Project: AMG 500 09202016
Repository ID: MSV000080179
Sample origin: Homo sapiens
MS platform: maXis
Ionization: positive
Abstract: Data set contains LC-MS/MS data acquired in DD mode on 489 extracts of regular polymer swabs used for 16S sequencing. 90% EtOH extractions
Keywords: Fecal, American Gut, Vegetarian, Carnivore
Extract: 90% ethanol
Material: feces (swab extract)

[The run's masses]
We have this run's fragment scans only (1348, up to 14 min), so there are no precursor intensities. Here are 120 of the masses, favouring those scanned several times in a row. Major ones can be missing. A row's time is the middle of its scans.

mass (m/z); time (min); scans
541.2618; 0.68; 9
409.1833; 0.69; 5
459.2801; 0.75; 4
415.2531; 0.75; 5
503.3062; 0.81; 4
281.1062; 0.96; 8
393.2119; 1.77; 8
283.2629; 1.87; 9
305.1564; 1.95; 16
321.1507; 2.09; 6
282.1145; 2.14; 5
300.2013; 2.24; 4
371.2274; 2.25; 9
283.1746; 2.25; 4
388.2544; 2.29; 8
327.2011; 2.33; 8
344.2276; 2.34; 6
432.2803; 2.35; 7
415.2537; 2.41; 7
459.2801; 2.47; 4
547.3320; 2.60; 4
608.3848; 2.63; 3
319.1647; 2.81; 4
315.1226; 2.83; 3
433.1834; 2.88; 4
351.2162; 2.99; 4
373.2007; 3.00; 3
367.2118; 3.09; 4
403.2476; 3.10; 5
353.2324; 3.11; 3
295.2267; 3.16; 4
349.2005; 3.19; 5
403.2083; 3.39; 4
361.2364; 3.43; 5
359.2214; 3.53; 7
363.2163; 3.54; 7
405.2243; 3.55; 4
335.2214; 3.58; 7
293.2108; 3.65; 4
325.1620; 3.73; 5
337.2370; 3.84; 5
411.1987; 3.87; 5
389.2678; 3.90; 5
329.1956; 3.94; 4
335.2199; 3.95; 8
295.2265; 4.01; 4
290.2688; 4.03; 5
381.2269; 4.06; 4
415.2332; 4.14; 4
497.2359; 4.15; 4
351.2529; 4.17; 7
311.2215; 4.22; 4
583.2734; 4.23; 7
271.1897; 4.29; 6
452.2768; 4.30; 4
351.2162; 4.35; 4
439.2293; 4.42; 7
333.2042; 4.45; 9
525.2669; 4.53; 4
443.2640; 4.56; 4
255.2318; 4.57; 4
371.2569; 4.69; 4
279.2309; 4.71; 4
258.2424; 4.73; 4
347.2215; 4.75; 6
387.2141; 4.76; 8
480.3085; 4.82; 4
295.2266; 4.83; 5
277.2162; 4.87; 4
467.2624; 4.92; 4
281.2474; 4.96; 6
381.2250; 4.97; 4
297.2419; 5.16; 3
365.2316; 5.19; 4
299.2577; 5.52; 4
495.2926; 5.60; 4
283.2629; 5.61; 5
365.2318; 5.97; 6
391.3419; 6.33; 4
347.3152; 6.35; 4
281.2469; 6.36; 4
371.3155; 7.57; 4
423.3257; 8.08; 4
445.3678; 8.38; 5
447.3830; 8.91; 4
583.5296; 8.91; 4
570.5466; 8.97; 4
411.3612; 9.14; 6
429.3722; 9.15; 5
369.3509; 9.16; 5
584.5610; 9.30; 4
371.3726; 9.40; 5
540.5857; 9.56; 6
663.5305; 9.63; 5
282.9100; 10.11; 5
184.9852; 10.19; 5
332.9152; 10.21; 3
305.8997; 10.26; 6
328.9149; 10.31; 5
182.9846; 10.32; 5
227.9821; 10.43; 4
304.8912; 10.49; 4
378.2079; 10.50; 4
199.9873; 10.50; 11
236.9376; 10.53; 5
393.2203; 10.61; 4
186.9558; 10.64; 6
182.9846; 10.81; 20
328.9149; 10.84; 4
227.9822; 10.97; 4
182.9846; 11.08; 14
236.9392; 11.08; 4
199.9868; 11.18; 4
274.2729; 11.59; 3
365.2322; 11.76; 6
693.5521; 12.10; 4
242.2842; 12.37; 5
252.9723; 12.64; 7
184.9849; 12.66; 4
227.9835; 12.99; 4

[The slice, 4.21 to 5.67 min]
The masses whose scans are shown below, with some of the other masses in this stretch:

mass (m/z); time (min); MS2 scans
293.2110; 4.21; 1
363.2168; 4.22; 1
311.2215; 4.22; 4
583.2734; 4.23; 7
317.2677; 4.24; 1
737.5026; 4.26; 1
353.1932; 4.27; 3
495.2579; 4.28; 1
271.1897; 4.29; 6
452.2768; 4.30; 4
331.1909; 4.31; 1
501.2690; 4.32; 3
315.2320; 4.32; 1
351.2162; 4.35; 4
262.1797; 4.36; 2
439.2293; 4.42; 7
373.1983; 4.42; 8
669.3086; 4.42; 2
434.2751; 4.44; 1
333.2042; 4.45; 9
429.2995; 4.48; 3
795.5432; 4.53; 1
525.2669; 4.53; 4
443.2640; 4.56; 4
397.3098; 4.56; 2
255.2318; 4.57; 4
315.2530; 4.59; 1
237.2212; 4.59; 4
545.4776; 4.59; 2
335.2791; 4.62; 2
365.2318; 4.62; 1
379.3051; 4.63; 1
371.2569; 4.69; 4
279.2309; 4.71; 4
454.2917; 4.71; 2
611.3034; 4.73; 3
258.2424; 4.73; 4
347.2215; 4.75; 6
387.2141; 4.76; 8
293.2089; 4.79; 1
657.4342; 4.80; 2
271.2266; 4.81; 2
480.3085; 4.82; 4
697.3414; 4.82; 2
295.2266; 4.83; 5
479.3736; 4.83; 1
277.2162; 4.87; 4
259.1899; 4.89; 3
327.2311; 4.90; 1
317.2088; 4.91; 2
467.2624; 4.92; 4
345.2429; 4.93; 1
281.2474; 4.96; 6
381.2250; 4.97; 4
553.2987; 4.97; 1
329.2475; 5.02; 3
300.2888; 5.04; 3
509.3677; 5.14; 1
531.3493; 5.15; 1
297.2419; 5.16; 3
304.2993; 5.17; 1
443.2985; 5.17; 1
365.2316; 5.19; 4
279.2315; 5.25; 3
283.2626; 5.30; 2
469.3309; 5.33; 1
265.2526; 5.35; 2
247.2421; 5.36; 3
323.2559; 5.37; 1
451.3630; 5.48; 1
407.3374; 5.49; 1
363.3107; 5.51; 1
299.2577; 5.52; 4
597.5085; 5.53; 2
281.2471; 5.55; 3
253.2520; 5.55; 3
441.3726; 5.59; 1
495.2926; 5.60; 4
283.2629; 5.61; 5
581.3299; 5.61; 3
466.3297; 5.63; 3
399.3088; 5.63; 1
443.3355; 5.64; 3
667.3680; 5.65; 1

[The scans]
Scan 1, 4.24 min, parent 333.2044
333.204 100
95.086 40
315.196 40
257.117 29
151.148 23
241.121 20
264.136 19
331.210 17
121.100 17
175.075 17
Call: Composition C20H29O4+; not identified further. A better scan would help confirm this.

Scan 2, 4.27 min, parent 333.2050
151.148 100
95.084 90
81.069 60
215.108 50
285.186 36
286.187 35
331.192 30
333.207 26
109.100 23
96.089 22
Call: Ion C20H29O4+, likely [M+H]+ of C20H28O4; structure open.
Assigned peaks:
  81.069 C6H9+
  95.084 C7H11+
  109.100 C8H13+
  151.148 C11H19+
  333.207 C20H29O4+ precursor

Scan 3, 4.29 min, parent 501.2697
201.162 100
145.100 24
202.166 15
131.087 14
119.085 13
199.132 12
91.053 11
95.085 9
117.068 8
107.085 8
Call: Ion C25H41O10+, likely [M+H]+ of C25H40O10; structure open.
Assigned peaks:
  91.053 C7H7+
  95.085 C7H11+
  107.085 C8H11+
  117.068 C9H9+
  119.085 C9H11+
  145.100 C11H13+
  199.132 C11H19O3+
  201.162 C15H21+

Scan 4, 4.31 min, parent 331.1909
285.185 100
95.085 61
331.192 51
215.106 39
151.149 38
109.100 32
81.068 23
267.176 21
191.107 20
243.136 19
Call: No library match. No formula scored well. Precursor loses CH2O2 to 285.185. Small ions: 109.100 C8H13+, 95.085 C7H11+.

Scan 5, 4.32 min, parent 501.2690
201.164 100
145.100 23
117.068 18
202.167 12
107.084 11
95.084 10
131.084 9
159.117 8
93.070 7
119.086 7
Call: Ion C25H41O10+, likely [M+H]+ of C25H40O10; structure open.
Assigned peaks:
  93.070 C7H9+
  95.084 C7H11+
  117.068 C9H9+
  119.086 C9H11+
  131.084 C10H11+
  145.100 C11H13+
  201.164 C15H21+

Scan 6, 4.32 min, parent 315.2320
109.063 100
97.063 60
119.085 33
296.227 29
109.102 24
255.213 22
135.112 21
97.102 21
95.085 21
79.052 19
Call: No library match. Formula candidates: C21H31O2+, score 0.77. If right, neutral C21H30O2, [M+H]+. Assuming C21H31O2+: peaks explained: 119.085 C9H11+, 109.063 C7H9O+, 97.063 C6H9O+, 95.085 C7H11+.

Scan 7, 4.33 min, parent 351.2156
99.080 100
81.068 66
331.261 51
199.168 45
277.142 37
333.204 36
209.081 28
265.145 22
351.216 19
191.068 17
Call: Ion C20H31O5+, likely [M+H]+ of C20H30O5; structure open.
Assigned peaks:
  99.080 C6H11O+
  191.068 C11H11O3+
  199.168 C12H23O2+
  209.081 C11H13O4+
  277.142 C16H21O4+ (loss of C4H10O)
  333.204 C20H29O4+ (loss of H2O)
  351.216 C20H31O5+ precursor

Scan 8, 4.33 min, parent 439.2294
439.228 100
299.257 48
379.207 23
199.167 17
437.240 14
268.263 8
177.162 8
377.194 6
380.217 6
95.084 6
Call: Best ion formula, uncertain: C21H36NaO8+.
Assigned peaks:
  95.084 C7H11+
  177.162 C13H21+
  199.167 C12H23O2+
  299.257 C18H35O3+
  379.207 C19H32NaO6+ (loss of C2H4O2)
  380.217 C21H32O6+•
  439.228 C21H36NaO8+ precursor

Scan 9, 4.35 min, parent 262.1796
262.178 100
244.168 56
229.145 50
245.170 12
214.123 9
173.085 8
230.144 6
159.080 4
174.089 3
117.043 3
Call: Ion C16H24NO2+, likely [M+H]+ of C16H23NO2; structure open. A better scan would help confirm this.
Assigned peaks:
  159.080 C11H11O+
  214.123 C14H16NO+
  229.145 C15H19NO+•
  244.168 C16H22NO+ (loss of H2O)
  262.178 C16H24NO2+ precursor

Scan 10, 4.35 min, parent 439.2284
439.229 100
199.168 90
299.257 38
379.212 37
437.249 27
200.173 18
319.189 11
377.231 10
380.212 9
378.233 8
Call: Best ion formula, uncertain: C21H36NaO8+. A better scan would help confirm this.
Assigned peaks:
  199.168 C12H23O2+
  299.257 C18H35O3+
  319.189 C19H27O4+
  439.229 C21H36NaO8+ precursor

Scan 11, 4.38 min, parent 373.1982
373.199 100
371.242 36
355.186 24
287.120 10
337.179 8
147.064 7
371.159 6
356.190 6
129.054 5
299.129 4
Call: Comes out with scan 7, and together they fit one molecule, C20H30O5, as [M+H]+ there and [M+Na]+ here. Going by this scan only: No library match. No formula scored well. Precursor loses H2O to 355.186.

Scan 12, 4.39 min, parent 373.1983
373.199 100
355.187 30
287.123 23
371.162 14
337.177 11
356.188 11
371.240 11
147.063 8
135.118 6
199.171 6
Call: Appears at about the same time as scan 7, and the two masses fit one molecule, C20H30O5, as [M+H]+ there and [M+Na]+ here. That would make the ion C20H30NaO5+.
Assigned peaks:
  147.063 C6H11O4+
  287.123 C15H20NaO4+ (loss of C5H10O)
  355.187 C20H28NaO4+ (loss of H2O)
  373.199 C20H30NaO5+ precursor

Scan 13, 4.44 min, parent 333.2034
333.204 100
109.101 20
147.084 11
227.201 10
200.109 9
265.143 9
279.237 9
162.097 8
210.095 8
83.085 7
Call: Best ion formula, uncertain: C20H29O4+. A better scan would help confirm this.

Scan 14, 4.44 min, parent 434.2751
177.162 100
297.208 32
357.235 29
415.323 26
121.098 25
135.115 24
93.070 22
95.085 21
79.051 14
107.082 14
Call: Best ion formula, uncertain: C21H40NO8+.
Assigned peaks:
  95.085 C7H11+
  135.115 C10H15+
  177.162 C13H21+
  297.208 C20H27NO+•

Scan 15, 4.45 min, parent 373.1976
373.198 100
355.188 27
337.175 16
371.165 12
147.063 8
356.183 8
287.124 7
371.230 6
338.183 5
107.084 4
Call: Appears at about the same time as scan 7, and the two masses fit one molecule, C20H30O5, as [M+H]+ there and [M+Na]+ here. The ion is then C20H30NaO5+.

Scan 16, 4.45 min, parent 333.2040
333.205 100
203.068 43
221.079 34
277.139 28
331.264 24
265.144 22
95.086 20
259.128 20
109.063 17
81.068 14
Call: Best ion formula, uncertain: C20H29O4+. A better scan would help confirm this.

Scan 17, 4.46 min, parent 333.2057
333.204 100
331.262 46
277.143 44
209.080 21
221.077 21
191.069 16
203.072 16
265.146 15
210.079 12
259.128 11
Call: Ion C20H29O4+, likely [M+H]+ of C20H28O4; structure open.

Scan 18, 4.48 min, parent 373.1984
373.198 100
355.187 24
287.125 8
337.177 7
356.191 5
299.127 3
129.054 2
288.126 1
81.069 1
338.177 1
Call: Comes out with scan 7, and together they fit one molecule, C20H30O5, as [M+H]+ there and [M+Na]+ here. The ion is then C20H30NaO5+.
Assigned peaks:
  81.069 C6H9+
  129.054 C6H9O3+
  355.187 C20H28NaO4+ (loss of H2O)
  373.198 C20H30NaO5+ precursor

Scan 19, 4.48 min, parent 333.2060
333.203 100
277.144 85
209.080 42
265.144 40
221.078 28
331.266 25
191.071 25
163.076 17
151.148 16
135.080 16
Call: Best ion formula, uncertain: C20H29O4+. A better scan would help confirm this.

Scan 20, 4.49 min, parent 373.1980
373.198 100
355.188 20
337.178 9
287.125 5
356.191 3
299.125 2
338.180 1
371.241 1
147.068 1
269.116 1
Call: Elutes with scan 7, and the two masses fit one molecule, C20H30O5, as [M+H]+ there and [M+Na]+ here. So this ion is probably C20H30NaO5+.
Assigned peaks:
  299.125 C16H20NaO4+ (loss of C4H10O)
  355.188 C20H28NaO4+ (loss of H2O)
  373.198 C20H30NaO5+ precursor

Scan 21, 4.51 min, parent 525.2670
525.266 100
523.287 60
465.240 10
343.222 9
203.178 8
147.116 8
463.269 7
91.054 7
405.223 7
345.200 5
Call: Best ion formula, uncertain: C25H42NaO10+. Another ion of the same compound would help confirm this.

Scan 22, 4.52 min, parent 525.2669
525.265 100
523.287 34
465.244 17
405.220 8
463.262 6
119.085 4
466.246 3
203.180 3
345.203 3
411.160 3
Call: Best ion formula, uncertain: C25H42NaO10+. Another ion of the same compound would help confirm this.

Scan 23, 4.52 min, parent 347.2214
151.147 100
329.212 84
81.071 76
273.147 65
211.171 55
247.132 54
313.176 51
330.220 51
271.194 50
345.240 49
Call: Composition C21H31O4+; not identified further.

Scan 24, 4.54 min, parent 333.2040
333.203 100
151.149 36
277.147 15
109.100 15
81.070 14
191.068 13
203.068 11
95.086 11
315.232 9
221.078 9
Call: Best ion formula, uncertain: C20H29O4+.

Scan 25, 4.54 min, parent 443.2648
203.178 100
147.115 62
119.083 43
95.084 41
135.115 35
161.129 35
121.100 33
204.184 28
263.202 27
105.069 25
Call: Ion C23H39O8+, likely [M+H]+ of C23H38O8; structure open.
Assigned peaks:
  95.084 C7H11+
  105.069 C8H9+
  121.100 C9H13+
  135.115 C10H15+
  147.115 C11H15+
  203.178 C15H23+

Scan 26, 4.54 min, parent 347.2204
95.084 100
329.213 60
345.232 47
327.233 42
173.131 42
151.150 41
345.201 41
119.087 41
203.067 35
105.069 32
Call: Ion C21H31O4+, likely [M+H]+ of C21H30O4; structure open. Some main peaks are unassigned, so the spectrum may be mixed.

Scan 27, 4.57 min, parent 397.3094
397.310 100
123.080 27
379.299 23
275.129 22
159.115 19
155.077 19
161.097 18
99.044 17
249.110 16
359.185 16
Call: Best ion formula, uncertain: C27H41O2+.

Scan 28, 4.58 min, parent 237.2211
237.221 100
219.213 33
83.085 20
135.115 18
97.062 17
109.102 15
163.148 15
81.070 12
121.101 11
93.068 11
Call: Composition C16H29O+; not identified further.
Assigned peaks:
  81.070 C6H9+
  83.085 C6H11+
  93.068 C7H9+
  121.101 C9H13+
  135.115 C10H15+
  163.148 C12H19+ (loss of C4H10O)
  237.221 C16H29O+ precursor

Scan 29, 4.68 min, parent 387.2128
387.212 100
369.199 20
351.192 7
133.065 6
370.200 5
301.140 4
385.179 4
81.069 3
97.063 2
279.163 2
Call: Ion C21H32NaO5+, likely [M+Na]+ of C21H32O5; structure open.
Assigned peaks:
  81.069 C6H9+
  97.063 C6H9O+
  133.065 C9H9O+
  369.199 C21H30NaO4+ (loss of H2O)
  387.212 C21H32NaO5+ precursor

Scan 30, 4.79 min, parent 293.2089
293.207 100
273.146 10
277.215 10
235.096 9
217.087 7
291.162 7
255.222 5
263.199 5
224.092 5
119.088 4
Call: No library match. No formula scored well.

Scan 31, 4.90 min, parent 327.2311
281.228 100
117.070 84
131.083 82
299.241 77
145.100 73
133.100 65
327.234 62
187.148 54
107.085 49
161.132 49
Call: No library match. No formula scored well. Small ions: 161.132 C12H17+, 145.100 C11H13+, 133.100 C10H13+, 117.070 C9H9+, 107.085 C8H11+.

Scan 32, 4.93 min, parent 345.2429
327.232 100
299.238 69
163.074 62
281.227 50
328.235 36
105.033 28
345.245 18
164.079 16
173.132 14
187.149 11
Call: Best ion formula, uncertain: C22H33O3+. Another ion of the same compound would help confirm this.

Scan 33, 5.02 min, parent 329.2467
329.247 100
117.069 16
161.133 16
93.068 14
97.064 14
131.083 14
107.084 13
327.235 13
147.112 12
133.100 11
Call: Composition C22H33O2+; not identified further.

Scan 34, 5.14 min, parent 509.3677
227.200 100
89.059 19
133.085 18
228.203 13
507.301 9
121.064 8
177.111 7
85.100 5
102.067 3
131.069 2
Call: Ion C26H53O9+, likely [M+H]+ of C26H52O9; structure open.
Assigned peaks:
  85.100 C6H13+
  89.059 C4H9O2+
  121.064 C8H9O+
  133.085 C6H13O3+
  177.111 C8H17O4+
  227.200 C14H27O2+
Ranked candidates for C26H52O9 [M+H]+:
  46% CCCCCCCCCCCC(=O)OCCOCCOCCOCCOCCOCCOCCO
  54% something else

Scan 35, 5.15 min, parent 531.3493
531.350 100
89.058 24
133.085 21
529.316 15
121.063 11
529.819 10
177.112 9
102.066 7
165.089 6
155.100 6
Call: Appears at about the same time as scan 34, and together they fit one molecule, C26H52O9, as [M+H]+ there and [M+Na]+ here. The ion is then C26H52NaO9+.
Assigned peaks:
  89.058 C4H9O2+
  121.063 C8H9O+
  133.085 C6H13O3+
  165.089 C10H13O2+
  177.112 C8H17O4+
  531.350 C26H52NaO9+ precursor

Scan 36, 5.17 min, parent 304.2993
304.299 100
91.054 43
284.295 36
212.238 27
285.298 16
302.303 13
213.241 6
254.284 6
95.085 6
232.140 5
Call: Benzododecinium, CCCCCCCCCCCC[N+](C)(C)Cc1ccccc1 or a close isomer (C21H38N, [M]+).

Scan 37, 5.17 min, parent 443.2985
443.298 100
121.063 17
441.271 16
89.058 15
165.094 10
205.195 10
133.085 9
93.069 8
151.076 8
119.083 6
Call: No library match. No formula scored well. Small ions: 93.069 C7H9+.

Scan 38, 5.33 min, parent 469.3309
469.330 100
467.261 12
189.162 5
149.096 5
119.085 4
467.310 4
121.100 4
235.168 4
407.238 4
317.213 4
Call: Composition C30H45O4+; not identified further.

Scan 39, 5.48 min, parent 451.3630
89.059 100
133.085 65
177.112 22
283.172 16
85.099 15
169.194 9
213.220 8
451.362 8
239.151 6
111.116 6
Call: [M+H]+ of C24H50O7; a weak lead is Hexaethylene glycol monododecyl ether, CCCCCCCCCCCCOCCOCCOCCOCCOCCOCCO or something close to it. Class: Organooxygen compounds.
Assigned peaks:
  111.116 C8H15+
  169.194 C12H25+
  213.220 C14H29O+
  283.172 C12H27O7+
  451.362 C24H51O7+ precursor

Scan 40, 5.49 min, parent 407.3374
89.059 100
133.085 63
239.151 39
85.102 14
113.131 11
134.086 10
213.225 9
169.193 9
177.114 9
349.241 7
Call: Ion C22H47O6+, likely [M+H]+ of C22H46O6; structure open. A better scan would help confirm this.
Assigned peaks:
  113.131 C8H17+
  169.193 C12H25+

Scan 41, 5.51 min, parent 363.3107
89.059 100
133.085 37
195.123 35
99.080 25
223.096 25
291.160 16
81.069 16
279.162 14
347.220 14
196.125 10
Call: [M+H]+ of C20H42O5; a weak lead is 3,6,9,12-Tetraoxatetracosan-1-ol, CCCCCCCCCCCCOCCOCCOCCOCCO or something close to it. Class: Organooxygen compounds.
Assigned peaks:
  81.069 C6H9+
  99.080 C6H11O+
Ranked candidates for C20H42O5 [M+H]+:
  43% 3,6,9,12-Tetraoxatetracosan-1-ol, CCCCCCCCCCCCOCCOCCOCCOCCO
  57% something else

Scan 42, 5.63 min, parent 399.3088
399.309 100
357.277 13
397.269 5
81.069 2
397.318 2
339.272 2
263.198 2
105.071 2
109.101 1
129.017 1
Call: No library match. No formula scored well. Small ions: 109.101 C8H13+, 81.069 C6H9+.

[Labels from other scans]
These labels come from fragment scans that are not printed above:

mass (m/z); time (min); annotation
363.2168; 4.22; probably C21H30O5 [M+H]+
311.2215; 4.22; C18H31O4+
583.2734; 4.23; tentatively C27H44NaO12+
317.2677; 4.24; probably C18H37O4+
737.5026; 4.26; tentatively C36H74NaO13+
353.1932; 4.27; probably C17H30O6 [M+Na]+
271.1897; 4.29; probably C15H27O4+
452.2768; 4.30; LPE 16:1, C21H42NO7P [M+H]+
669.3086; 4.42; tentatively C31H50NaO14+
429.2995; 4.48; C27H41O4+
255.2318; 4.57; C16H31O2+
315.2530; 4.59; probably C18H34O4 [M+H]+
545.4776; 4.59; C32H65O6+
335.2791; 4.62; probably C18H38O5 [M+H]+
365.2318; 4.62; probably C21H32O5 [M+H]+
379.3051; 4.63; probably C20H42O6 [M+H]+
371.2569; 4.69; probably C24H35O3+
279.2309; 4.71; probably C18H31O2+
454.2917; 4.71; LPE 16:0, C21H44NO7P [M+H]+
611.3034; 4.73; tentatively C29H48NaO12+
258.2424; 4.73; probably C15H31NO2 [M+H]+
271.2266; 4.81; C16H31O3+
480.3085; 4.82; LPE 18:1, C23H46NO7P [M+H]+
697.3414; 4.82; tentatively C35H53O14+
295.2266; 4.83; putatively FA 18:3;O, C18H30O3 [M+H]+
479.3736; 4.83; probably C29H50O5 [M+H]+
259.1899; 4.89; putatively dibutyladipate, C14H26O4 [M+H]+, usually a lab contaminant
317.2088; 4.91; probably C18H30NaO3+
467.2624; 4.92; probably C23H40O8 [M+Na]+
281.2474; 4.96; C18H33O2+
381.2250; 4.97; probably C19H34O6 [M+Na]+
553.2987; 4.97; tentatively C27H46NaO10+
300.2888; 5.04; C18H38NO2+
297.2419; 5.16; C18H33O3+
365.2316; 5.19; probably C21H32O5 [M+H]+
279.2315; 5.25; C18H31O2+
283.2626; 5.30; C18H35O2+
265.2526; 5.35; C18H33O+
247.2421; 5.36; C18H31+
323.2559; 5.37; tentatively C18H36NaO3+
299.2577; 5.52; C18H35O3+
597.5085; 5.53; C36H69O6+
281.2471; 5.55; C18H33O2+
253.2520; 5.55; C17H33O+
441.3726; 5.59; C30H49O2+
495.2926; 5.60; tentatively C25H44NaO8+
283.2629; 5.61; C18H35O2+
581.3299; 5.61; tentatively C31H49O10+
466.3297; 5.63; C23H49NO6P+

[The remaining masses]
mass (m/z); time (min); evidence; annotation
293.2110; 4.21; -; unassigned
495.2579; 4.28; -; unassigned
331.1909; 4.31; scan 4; unassigned
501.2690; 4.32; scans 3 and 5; probably C25H40O10 [M+H]+
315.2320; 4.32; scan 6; unassigned
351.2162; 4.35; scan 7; probably C20H30O5 [M+H]+
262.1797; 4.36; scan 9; probably C16H23NO2 [M+H]+
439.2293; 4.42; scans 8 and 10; tentatively C21H36NaO8+
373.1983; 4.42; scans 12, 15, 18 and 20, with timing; probably [M+Na]+ of the molecule that gives 351.2162 (C20H30O5)
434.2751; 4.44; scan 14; tentatively C21H40NO8+
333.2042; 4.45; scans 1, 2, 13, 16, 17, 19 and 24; probably C20H28O4 [M+H]+
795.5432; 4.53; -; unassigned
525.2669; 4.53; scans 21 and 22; tentatively C25H42NaO10+
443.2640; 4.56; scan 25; probably C23H38O8 [M+H]+
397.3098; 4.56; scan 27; tentatively C27H41O2+
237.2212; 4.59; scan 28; C16H29O+
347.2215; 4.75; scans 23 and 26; probably C21H30O4 [M+H]+ (the spectrum may be mixed)
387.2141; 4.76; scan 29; probably C21H32O5 [M+Na]+
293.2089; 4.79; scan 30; unassigned
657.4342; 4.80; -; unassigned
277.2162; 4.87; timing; probably [M+H-H2O]+ of the molecule that gives 295.2266 (putatively FA 18:3;O)
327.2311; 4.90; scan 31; unassigned
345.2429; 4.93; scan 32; tentatively C22H33O3+
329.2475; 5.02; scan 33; probably C22H33O2+
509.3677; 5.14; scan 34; probably C26H52O9 [M+H]+
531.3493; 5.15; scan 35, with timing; probably [M+Na]+ of the molecule that gives 509.3677 (C26H52O9)
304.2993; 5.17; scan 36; likely Benzododecinium or an isomer, C21H38N [M]+, usually a lab contaminant
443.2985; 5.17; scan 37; unassigned
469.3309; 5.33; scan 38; probably C30H45O4+
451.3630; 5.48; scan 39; tentatively Hexaethylene glycol monododecyl ether or an isomer, C24H50O7 [M+H]+, usually a lab contaminant
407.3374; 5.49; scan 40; probably C22H46O6 [M+H]+
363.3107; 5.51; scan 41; tentatively 3,6,9,12-Tetraoxatetracosan-1-ol or an isomer, C20H42O5 [M+H]+, usually a lab contaminant
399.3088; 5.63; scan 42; unassigned
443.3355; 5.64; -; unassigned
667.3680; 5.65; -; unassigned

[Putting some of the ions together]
- At 4.35 min, 2 masses probably come from one molecule, C20H30O5: 351.2162 [M+H]+ and 373.1983 [M+Na]+.
- At 4.83 min, 2 masses probably come from one molecule, putatively FA 18:3;O (C18H30O3): 295.2266 [M+H]+ and 277.2162 [M+H-H2O]+.
- At 5.14 min, 2 masses probably come from one molecule, C26H52O9: 509.3677 [M+H]+ and 531.3493 [M+Na]+.